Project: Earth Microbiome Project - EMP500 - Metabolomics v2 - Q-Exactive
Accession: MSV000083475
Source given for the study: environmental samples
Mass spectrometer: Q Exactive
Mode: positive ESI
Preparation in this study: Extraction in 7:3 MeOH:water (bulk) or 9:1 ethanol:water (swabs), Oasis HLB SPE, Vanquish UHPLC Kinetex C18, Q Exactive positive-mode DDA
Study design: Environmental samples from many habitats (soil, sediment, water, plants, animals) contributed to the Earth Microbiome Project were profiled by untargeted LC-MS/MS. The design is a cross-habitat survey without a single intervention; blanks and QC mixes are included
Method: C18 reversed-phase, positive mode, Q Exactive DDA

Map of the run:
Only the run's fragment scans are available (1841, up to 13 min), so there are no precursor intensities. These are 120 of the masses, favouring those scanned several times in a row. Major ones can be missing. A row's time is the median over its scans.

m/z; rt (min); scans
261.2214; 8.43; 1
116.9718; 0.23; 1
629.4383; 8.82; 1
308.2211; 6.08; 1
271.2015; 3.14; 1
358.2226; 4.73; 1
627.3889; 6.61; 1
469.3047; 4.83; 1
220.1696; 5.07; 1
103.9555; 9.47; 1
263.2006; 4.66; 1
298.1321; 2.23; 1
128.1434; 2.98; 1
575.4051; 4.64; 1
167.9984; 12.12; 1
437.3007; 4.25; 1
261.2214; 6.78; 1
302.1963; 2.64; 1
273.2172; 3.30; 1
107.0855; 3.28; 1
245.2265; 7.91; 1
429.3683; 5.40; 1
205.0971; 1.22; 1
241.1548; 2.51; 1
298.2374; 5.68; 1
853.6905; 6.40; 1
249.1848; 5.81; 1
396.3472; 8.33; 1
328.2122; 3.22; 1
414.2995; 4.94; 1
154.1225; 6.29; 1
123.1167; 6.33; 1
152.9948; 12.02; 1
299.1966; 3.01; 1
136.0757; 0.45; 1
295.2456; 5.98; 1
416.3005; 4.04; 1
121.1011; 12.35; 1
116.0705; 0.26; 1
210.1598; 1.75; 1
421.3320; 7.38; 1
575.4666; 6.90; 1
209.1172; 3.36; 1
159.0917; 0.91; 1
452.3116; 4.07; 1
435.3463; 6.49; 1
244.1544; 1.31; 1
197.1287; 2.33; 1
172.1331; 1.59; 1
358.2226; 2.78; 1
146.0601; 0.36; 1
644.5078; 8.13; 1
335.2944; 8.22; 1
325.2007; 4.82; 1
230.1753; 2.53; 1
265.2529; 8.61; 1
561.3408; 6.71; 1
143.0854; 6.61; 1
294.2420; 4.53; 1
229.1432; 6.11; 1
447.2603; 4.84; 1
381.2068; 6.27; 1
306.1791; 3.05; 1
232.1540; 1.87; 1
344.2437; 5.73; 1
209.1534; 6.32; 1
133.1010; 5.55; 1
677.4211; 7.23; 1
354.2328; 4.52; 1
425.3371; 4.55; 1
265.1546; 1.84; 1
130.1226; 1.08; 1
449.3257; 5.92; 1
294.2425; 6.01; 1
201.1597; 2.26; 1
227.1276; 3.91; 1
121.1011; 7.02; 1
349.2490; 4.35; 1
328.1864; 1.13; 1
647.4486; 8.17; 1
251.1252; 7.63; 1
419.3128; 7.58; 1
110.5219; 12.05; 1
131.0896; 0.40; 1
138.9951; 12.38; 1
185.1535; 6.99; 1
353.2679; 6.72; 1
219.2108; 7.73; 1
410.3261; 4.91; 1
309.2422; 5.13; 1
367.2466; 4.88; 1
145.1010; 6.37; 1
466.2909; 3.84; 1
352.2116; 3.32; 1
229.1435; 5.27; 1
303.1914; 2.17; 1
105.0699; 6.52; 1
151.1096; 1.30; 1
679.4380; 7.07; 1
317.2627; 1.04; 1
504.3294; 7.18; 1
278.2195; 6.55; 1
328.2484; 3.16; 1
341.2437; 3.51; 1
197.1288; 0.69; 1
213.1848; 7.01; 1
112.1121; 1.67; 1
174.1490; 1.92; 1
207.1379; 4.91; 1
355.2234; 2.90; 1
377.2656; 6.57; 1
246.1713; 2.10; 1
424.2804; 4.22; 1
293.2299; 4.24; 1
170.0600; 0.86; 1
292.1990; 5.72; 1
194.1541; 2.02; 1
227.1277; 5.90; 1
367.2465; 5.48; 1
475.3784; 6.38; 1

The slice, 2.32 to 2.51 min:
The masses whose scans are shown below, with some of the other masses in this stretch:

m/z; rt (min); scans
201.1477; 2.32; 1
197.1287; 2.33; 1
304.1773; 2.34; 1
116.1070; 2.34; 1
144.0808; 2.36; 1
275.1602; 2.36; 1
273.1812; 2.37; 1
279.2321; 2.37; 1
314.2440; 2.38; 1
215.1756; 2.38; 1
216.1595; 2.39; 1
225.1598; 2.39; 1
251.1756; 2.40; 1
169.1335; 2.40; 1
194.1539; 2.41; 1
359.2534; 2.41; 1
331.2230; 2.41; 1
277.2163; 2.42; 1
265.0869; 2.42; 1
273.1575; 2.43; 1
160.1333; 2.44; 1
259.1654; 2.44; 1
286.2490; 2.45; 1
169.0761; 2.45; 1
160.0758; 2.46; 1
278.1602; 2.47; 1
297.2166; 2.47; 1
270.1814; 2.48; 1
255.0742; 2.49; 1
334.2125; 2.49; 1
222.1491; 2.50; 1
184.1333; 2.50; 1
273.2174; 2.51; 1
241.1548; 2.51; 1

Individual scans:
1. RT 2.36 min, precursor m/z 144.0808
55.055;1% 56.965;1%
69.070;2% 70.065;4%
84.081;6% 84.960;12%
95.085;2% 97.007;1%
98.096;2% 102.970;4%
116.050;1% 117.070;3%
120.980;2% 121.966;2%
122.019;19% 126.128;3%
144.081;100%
Tentative composition C10H10N+.

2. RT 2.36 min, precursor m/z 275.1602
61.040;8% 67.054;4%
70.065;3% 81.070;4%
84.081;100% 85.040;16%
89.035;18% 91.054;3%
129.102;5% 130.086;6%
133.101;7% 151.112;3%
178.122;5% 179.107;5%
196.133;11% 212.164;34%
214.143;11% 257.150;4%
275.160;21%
C12H23N2O5+; most likely C12H22N2O5 as [M+H]+. No structure assigned. (p = 0.80). Class: Carboxylic acids and derivatives.
Fragment ions: 81.070 C6H9+; 84.081 C5H10N+; 85.040 C3H5N2O+; 89.035 C2H5N2O2+; 129.102 C6H13N2O+; 130.086 C6H12NO2+; 178.122 C11H16NO+; 179.107 C11H15O2+; 196.133 C11H18NO2+; 214.143 C11H20NO3+; 275.160 C12H23N2O5+ precursor

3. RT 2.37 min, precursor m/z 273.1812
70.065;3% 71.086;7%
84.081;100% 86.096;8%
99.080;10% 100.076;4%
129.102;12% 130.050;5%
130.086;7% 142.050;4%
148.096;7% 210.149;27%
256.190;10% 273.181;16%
C13H25N2O4+; most likely C13H24N2O4 as [M+H]+. No structure assigned. (p = 0.96). Class: Carboxylic acids and derivatives.
Fragment ions: 71.086 C5H11+; 84.081 C5H10N+; 86.096 C5H12N+; 99.080 C6H11O+; 129.102 C6H13N2O+; 130.050 C5H8NO3+; 130.086 C6H12NO2+; 148.096 C6H14NO3+; 210.149 C12H20NO2+; 273.181 C13H25N2O4+ precursor
Possible structures for C13H24N2O4 [M+H]+ (probability): 15% CCCCCC(=O)C(=O)NC(CCCCN)C(=O)O (in silico); 85% other

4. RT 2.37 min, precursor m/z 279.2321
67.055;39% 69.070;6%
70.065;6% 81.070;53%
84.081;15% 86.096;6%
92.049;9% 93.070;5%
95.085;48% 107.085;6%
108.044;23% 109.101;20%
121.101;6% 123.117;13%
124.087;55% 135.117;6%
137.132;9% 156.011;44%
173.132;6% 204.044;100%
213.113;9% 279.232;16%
Small ions: 137.132 C10H17+, 135.117 C10H15+, 123.117 C9H15+, 109.101 C8H13+, 107.085 C8H11+, 95.085 C7H11+, 93.070 C7H9+, 86.096 C5H12N+, 81.070 C6H9+, 70.065 C4H8N+, 69.070 C5H9+, 67.055 C5H7+.

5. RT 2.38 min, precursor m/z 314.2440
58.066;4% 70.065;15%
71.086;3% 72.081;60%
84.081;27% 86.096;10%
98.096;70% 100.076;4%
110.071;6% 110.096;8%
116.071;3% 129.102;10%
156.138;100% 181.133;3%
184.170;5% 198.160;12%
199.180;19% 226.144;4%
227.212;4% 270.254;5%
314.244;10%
Tentative composition C16H32N3O3+. (p = 0.66).
Fragment ions: 58.066 C3H8N+; 70.065 C4H8N+; 72.081 C4H10N+; 84.081 C5H10N+; 86.096 C5H12N+; 98.096 C6H12N+; 110.071 C5H8N3+; 110.096 C7H12N+; 129.102 C6H13N2O+; 156.138 C9H18NO+; 184.170 C11H22NO+; 198.160 C10H20N3O+; 199.180 C11H23N2O+; 270.254 C15H32N3O+; 314.244 C16H32N3O3+ precursor

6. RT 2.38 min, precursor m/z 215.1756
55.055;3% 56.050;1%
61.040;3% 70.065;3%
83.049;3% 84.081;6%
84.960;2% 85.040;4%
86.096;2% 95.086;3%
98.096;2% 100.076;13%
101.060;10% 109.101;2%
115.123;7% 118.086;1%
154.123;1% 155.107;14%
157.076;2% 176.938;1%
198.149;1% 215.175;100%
Tentative composition C11H23N2O2+. (p = 0.80).
Fragment ions: 55.055 C4H7+; 56.050 C3H6N+; 70.065 C4H8N+; 83.049 C5H7O+; 84.081 C5H10N+; 85.040 C3H5N2O+; 86.096 C5H12N+; 95.086 C7H11+; 98.096 C6H12N+; 100.076 C5H10NO+; 101.060 C5H9O2+; 109.101 C8H13+; 115.123 C6H15N2+; 118.086 C5H12NO2+; 154.123 C9H16NO+; 155.107 C9H15O2+; 198.149 C11H20NO2+; 215.175 C11H23N2O2+ precursor

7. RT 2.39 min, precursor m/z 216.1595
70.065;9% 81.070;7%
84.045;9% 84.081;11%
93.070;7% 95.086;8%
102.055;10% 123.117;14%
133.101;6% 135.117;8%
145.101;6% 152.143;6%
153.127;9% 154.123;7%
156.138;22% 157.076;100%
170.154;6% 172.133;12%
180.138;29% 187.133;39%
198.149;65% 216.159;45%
Composition C11H22NO3+; not identified further. (p = 0.99).
Fragment ions: 70.065 C4H8N+; 81.070 C6H9+; 84.045 C4H6NO+; 84.081 C5H10N+; 93.070 C7H9+; 95.086 C7H11+; 102.055 C4H8NO2+; 123.117 C9H15+; 135.117 C10H15+; 145.101 C11H13+; 152.143 C10H18N+; 153.127 C10H17O+; 154.123 C9H16NO+; 156.138 C9H18NO+; 170.154 C10H20NO+; 172.133 C9H18NO2+; 180.138 C11H18NO+; 187.133 C10H19O3+; 198.149 C11H20NO2+; 216.159 C11H22NO3+ precursor

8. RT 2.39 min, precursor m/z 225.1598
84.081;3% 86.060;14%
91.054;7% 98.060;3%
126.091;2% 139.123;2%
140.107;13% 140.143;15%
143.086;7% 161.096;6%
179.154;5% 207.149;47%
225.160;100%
Composition C12H21N2O2+; not identified further. (p = 0.95).
Fragment ions: 84.081 C5H10N+; 86.060 C4H8NO+; 91.054 C7H7+; 98.060 C5H8NO+; 139.123 C8H15N2+; 140.107 C8H14NO+; 140.143 C9H18N+; 143.086 C11H11+; 161.096 C11H13O+; 179.154 C11H19N2+; 207.149 C12H19N2O+; 225.160 C12H21N2O2+ precursor

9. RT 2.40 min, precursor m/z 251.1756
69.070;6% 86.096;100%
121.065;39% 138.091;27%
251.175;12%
C14H23N2O2+; most likely C14H22N2O2 as [M+H]+. No structure assigned. (p = 1.00). Class: Carboxylic acids and derivatives.
Fragment ions: 69.070 C5H9+; 86.096 C5H12N+; 121.065 C8H9O+; 138.091 C8H12NO+; 251.175 C14H23N2O2+ precursor

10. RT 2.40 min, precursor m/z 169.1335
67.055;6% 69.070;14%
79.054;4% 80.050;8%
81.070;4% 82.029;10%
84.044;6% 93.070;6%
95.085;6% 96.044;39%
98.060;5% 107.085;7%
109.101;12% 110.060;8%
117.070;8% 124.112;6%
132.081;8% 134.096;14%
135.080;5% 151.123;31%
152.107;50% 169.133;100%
Composition C9H17N2O+; not identified further. (p = 0.98).
Fragment ions: 67.055 C5H7+; 69.070 C5H9+; 79.054 C6H7+; 80.050 C5H6N+; 81.070 C6H9+; 82.029 C4H4NO+; 84.044 C4H6NO+; 93.070 C7H9+; 95.085 C7H11+; 96.044 C5H6NO+; 98.060 C5H8NO+; 107.085 C8H11+; 109.101 C8H13+; 110.060 C6H8NO+; 124.112 C8H14N+; 134.096 C9H12N+; 151.123 C9H15N2+; 152.107 C9H14NO+; 169.133 C9H17N2O+ precursor

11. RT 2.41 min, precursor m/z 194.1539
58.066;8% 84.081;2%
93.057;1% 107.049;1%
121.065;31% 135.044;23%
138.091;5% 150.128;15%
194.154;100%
C12H20NO+; most likely C12H19NO as [M+H]+. No structure assigned. (p = 0.95).
Fragment ions: 58.066 C3H8N+; 84.081 C5H10N+; 107.049 C7H7O+; 121.065 C8H9O+; 138.091 C8H12NO+; 150.128 C10H16N+; 194.154 C12H20NO+ precursor
Possible structures for C12H19NO [M+H]+ (probability): 18% 4-[2-(butan-2-ylamino)ethyl]phenol, CCC(C)NCCc1ccc(O)cc1; 82% other

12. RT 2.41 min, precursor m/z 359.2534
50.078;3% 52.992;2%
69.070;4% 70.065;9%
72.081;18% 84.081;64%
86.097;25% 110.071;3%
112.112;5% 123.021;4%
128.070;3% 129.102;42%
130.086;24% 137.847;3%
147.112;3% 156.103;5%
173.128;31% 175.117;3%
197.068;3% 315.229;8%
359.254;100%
Formula candidates: C18H35N2O5+ 0.24. Small ions: 173.128 C8H17N2O2+, 130.086 C6H12NO2+, 129.102 C6H13N2O+, 128.070 C6H10NO2+, 112.112 C7H14N+, 86.097 C5H12N+, 84.081 C5H10N+, 72.081 C4H10N+, 70.065 C4H8N+, 69.070 C5H9+.

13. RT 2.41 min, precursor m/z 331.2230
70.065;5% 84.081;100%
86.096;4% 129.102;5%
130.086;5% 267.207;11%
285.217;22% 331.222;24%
C16H31N2O5+; most likely C16H30N2O5 as [M+H]+. No structure assigned. (p = 0.92). Class: Carboxylic acids and derivatives.
Fragment ions: 70.065 C4H8N+; 84.081 C5H10N+; 129.102 C6H13N2O+; 130.086 C6H12NO2+; 267.207 C15H27N2O2+; 285.217 C15H29N2O3+; 331.222 C16H31N2O5+ precursor
Possible structures for C16H30N2O5 [M+H]+ (probability): 12% NC(CCCCNC(=O)CCCCCCCCC(=O)O)C(=O)O (in silico); 7% NCCCCC(NC(=O)CCCCCCCCC(=O)O)C(=O)O (in silico); 81% other

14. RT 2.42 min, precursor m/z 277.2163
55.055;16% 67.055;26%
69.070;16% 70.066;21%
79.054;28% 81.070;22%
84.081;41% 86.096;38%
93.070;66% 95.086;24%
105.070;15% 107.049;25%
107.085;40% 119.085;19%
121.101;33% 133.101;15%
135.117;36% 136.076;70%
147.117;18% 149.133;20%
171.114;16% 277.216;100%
Small ions: 149.133 C11H17+, 147.117 C11H15+, 135.117 C10H15+, 119.085 C9H11+, 107.085 C8H11+, 107.049 C7H7O+, 105.070 C8H9+, 95.086 C7H11+, 93.070 C7H9+, 86.096 C5H12N+, 84.081 C5H10N+, 81.070 C6H9+, 79.054 C6H7+, 70.066 C4H8N+, 69.070 C5H9+, 67.055 C5H7+, 55.055 C4H7+.

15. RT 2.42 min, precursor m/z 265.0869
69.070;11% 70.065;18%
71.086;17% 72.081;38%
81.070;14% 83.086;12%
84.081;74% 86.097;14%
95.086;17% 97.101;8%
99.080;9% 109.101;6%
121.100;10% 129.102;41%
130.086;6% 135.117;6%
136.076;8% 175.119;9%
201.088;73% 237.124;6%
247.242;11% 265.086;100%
Small ions: 136.076 C8H10NO+, 129.102 C6H13N2O+, 109.101 C8H13+, 99.080 C6H11O+, 97.101 C7H13+, 95.086 C7H11+, 86.097 C5H12N+, 84.081 C5H10N+, 83.086 C6H11+, 81.070 C6H9+, 72.081 C4H10N+, 71.086 C5H11+, 70.065 C4H8N+, 69.070 C5H9+.

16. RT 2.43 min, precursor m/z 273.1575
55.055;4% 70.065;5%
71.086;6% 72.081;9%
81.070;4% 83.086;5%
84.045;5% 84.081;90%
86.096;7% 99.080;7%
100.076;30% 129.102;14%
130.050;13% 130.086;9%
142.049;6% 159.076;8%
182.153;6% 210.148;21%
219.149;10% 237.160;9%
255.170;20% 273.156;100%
Elutes with scan 9, and together they fit one molecule, C14H22N2O2, as [M+H]+ there and [M+Na]+ here. So this ion is probably C14H22N2NaO2+.
Fragment ions: 55.055 C4H7+; 70.065 C4H8N+; 71.086 C5H11+; 72.081 C4H10N+; 81.070 C6H9+; 83.086 C6H11+; 84.045 C4H6NO+; 84.081 C5H10N+; 86.096 C5H12N+; 99.080 C6H11O+; 100.076 C5H10NO+; 129.102 C6H13N2O+; 130.050 C6H7N2Na+•; 130.086 C6H12NO2+; 182.153 C11H20NO+; 210.148 C12H20NO2+; 219.149 C13H19N2O+; 237.160 C13H21N2O2+; 273.156 C14H22N2NaO2+ precursor

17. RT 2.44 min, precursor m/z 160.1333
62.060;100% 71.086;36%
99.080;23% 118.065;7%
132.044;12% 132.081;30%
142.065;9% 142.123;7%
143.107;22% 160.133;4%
Composition C8H18NO2+; not identified further. (p = 1.00). Class: Organonitrogen compounds.
Fragment ions: 62.060 C2H8NO+; 71.086 C5H11+; 99.080 C6H11O+; 142.123 C8H16NO+; 143.107 C8H15O2+; 160.133 C8H18NO2+ precursor

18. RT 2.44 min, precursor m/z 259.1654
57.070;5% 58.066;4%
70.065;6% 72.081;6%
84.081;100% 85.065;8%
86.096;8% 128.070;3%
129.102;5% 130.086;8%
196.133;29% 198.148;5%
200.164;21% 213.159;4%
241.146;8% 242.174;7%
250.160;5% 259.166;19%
C12H23N2O4+; most likely C12H22N2O4 as [M+H]+. No structure assigned. (p = 0.92).
Fragment ions: 57.070 C4H9+; 70.065 C4H8N+; 72.081 C4H10N+; 84.081 C5H10N+; 85.065 C5H9O+; 86.096 C5H12N+; 129.102 C6H13N2O+; 130.086 C6H12NO2+; 196.133 C11H18NO2+; 198.148 C11H20NO2+; 200.164 C11H22NO2+; 213.159 C11H21N2O2+; 259.166 C12H23N2O4+ precursor

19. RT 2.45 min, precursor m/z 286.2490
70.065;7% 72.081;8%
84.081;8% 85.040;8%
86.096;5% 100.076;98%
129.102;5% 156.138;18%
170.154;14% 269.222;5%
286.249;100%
C15H32N3O2+; most likely C15H31N3O2 as [M+H]+. No structure assigned. (p = 0.91).
Fragment ions: 70.065 C4H8N+; 72.081 C4H10N+; 84.081 C5H10N+; 85.040 C3H5N2O+; 86.096 C5H12N+; 100.076 C5H10NO+; 129.102 C6H13N2O+; 156.138 C9H18NO+; 170.154 C10H20NO+; 269.222 C15H29N2O2+; 286.249 C15H32N3O2+ precursor
Possible structures for C15H31N3O2 [M+H]+ (probability): 13% CCCCCC(=O)NCCCCNCCCNC(C)=O (in silico); 10% CC(=O)NCCCNCCCCNC(=O)C(C)C(C)C (in silico); 77% other

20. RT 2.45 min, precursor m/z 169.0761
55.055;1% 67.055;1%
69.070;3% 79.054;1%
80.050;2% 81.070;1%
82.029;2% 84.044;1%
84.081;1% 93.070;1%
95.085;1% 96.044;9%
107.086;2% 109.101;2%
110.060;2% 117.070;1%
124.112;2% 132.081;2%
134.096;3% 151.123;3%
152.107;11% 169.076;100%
Tentative composition C11H9N2+. Another ion of the same compound would help confirm this.

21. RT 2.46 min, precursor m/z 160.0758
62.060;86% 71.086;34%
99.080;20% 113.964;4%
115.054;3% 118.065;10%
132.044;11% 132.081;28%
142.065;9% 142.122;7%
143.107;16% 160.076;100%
Composition C10H10NO+; not identified further.

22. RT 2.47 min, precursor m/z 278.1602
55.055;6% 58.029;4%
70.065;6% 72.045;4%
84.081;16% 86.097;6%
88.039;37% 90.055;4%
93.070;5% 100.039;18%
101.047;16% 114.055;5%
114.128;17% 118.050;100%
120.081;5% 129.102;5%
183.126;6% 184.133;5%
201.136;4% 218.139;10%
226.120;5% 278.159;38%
Tentative composition C12H24NO6+. Another ion of the same compound would help confirm this. (p = 0.61).
Fragment ions: 55.055 C4H7+; 93.070 C7H9+; 184.133 C10H18NO2+; 218.139 C10H20NO4+; 278.159 C12H24NO6+ precursor

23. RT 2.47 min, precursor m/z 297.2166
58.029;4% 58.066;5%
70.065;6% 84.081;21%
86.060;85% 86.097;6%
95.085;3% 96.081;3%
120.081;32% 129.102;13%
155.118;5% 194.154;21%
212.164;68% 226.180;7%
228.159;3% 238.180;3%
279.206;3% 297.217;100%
Tentative composition C16H29N2O3+. (p = 0.53).
Fragment ions: 58.029 C2H4NO+; 58.066 C3H8N+; 70.065 C4H8N+; 84.081 C5H10N+; 86.060 C4H8NO+; 86.097 C5H12N+; 120.081 C8H10N+; 129.102 C6H13N2O+; 155.118 C8H15N2O+; 194.154 C12H20NO+; 212.164 C12H22NO2+; 226.180 C13H24NO2+; 228.159 C12H22NO3+; 238.180 C14H24NO2+; 297.217 C16H29N2O3+ precursor

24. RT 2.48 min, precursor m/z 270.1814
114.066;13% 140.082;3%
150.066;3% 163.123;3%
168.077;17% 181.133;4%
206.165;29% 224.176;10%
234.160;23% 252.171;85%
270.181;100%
C13H24N3O3+; most likely C13H23N3O3 as [M+H]+. No structure assigned. (p = 0.97).
Fragment ions: 114.066 C4H8N3O+; 168.077 C7H10N3O2+; 181.133 C10H17N2O+; 206.165 C12H20N3+; 224.176 C12H22N3O+; 234.160 C13H20N3O+; 252.171 C13H22N3O2+; 270.181 C13H24N3O3+ precursor

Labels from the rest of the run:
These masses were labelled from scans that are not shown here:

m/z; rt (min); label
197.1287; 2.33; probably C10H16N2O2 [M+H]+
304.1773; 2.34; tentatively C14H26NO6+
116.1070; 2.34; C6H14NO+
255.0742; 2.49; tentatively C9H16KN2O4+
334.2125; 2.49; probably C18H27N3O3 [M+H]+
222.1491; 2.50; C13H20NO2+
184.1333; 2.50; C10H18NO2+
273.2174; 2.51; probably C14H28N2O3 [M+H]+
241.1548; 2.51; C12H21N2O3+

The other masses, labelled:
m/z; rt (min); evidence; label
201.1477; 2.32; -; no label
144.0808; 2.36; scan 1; tentatively C10H10N+
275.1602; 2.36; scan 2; probably C12H22N2O5 [M+H]+
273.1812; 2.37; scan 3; probably C13H24N2O4 [M+H]+
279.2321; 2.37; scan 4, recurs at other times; no label (perhaps background, or a peak's tail)
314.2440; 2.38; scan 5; tentatively C16H32N3O3+
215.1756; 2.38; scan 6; tentatively C11H23N2O2+
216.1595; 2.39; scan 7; C11H22NO3+
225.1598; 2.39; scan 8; C12H21N2O2+
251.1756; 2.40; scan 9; probably C14H22N2O2 [M+H]+
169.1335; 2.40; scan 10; C9H17N2O+
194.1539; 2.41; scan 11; probably C12H19NO [M+H]+
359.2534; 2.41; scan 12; no label
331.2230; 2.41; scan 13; probably C16H30N2O5 [M+H]+
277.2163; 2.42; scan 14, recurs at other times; no label (perhaps background, or a peak's tail)
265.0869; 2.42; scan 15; no label
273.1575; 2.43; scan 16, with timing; probably [M+Na]+ of the molecule that gives 251.1756 (C14H22N2O2)
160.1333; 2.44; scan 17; C8H18NO2+
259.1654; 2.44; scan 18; probably C12H22N2O4 [M+H]+
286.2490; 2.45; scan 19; probably C15H31N3O2 [M+H]+
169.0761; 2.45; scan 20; tentatively C11H9N2+
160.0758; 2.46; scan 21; probably C10H10NO+
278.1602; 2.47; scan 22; tentatively C12H24NO6+
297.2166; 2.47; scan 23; tentatively C16H29N2O3+
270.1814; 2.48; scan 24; probably C13H23N3O3 [M+H]+

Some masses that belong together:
- At 2.40 min, 2 masses probably come from one molecule, C14H22N2O2: 251.1756 [M+H]+ and 273.1575 [M+Na]+.